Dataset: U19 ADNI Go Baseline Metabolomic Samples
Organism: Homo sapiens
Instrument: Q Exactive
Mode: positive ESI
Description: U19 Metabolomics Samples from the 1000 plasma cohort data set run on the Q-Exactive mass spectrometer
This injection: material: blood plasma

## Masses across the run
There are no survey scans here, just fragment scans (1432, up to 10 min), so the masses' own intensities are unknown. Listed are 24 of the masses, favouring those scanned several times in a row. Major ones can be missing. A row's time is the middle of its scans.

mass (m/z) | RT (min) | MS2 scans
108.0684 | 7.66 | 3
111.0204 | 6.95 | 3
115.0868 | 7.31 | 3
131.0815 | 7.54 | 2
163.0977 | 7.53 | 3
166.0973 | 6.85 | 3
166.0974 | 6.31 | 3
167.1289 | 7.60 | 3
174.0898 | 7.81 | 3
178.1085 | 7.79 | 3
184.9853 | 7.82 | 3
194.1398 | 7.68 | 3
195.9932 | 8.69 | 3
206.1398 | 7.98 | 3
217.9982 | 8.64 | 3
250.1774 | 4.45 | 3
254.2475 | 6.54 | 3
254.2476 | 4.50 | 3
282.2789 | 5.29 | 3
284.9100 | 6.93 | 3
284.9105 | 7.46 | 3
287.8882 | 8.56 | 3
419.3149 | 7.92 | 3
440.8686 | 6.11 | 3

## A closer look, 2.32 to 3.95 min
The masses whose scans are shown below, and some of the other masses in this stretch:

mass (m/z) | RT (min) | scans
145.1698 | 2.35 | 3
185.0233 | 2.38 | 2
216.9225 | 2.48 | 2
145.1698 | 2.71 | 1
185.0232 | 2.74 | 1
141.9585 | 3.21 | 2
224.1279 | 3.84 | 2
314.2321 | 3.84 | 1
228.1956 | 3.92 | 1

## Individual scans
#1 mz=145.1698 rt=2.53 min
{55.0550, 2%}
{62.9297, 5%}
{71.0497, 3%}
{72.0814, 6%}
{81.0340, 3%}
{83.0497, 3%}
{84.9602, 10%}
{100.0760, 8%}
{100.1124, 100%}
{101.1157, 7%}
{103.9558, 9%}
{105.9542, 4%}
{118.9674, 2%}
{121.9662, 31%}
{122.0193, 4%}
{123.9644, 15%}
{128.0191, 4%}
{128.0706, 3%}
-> Ion C8H21N2+, likely [M+H]+ of C8H20N2; structure open. Likely class: Organonitrogen compounds.
Ranked candidates for C8H20N2 [M+H]+: 0.28 N,N'-diethylbutane-1,4-diamine, CCNCCCCNCC; 0.72 something else
Assigned peaks: 100.1124 C6H14N+ (loss of C2H7N); 72.0814 C4H10N+ (loss of C4H11N)

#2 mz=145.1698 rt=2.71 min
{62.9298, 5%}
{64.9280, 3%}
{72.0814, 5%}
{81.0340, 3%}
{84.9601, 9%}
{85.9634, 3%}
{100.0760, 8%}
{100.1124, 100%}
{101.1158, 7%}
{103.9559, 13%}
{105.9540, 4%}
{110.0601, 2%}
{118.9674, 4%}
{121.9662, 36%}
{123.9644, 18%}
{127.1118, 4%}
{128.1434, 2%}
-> Ion C8H21N2+, likely [M+H]+ of C8H20N2; structure open. Likely class: Organonitrogen compounds.
Ranked candidates for C8H20N2 [M+H]+: 0.27 N,N'-diethylbutane-1,4-diamine, CCNCCCCNCC; 0.73 something else
Assigned peaks: 100.1124 C6H14N+ (loss of C2H7N); 72.0814 C4H10N+ (loss of C4H11N)

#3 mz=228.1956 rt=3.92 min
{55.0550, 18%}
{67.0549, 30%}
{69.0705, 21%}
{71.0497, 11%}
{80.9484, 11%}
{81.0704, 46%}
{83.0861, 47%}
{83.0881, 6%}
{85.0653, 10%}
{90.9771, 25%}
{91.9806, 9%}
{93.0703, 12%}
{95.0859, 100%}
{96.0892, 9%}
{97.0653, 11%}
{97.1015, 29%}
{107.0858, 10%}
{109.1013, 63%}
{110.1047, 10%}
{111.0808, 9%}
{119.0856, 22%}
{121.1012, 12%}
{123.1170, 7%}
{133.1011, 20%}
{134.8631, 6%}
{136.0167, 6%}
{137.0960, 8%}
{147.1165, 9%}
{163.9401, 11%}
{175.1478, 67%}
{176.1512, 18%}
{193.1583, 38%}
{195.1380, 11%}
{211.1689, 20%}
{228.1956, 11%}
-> The ion is C13H26NO2+. Likely class: Fatty Acyls.
Assigned peaks: 228.1956 C13H26NO2+ (precursor); 211.1689 C13H23O2+ (loss of NH3); 193.1583 C13H21O+ (loss of H2O + NH3); 175.1478 C13H19+ (loss of 2 H2O + NH3); 147.1165 C11H15+; 133.1011 C10H13+; 123.1170 C9H15+; 121.1012 C9H13+; 119.0856 C9H11+; 111.0808 C7H11O+; 109.1013 C8H13+; 107.0858 C8H11+; 97.1015 C7H13+; 97.0653 C6H9O+; 95.0859 C7H11+; 93.0703 C7H9+; 85.0653 C5H9O+; 83.0861 C6H11+; 81.0704 C6H9+; 71.0497 C4H7O+; 69.0705 C5H9+; 67.0549 C5H7+; 55.0550 C4H7+

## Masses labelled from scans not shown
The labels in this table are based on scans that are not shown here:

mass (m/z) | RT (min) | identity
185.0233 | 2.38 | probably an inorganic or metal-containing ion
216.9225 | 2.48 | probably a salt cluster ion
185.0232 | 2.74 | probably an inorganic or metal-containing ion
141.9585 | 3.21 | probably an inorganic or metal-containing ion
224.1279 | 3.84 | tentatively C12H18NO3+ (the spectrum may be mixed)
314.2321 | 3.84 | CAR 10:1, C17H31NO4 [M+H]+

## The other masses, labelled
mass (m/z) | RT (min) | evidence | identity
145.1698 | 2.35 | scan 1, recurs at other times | probably C8H20N2 [M+H]+ (perhaps background, or a peak's tail)
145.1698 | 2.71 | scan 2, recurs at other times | probably C8H20N2 [M+H]+ (perhaps background, or a peak's tail)
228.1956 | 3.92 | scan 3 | C13H26NO2+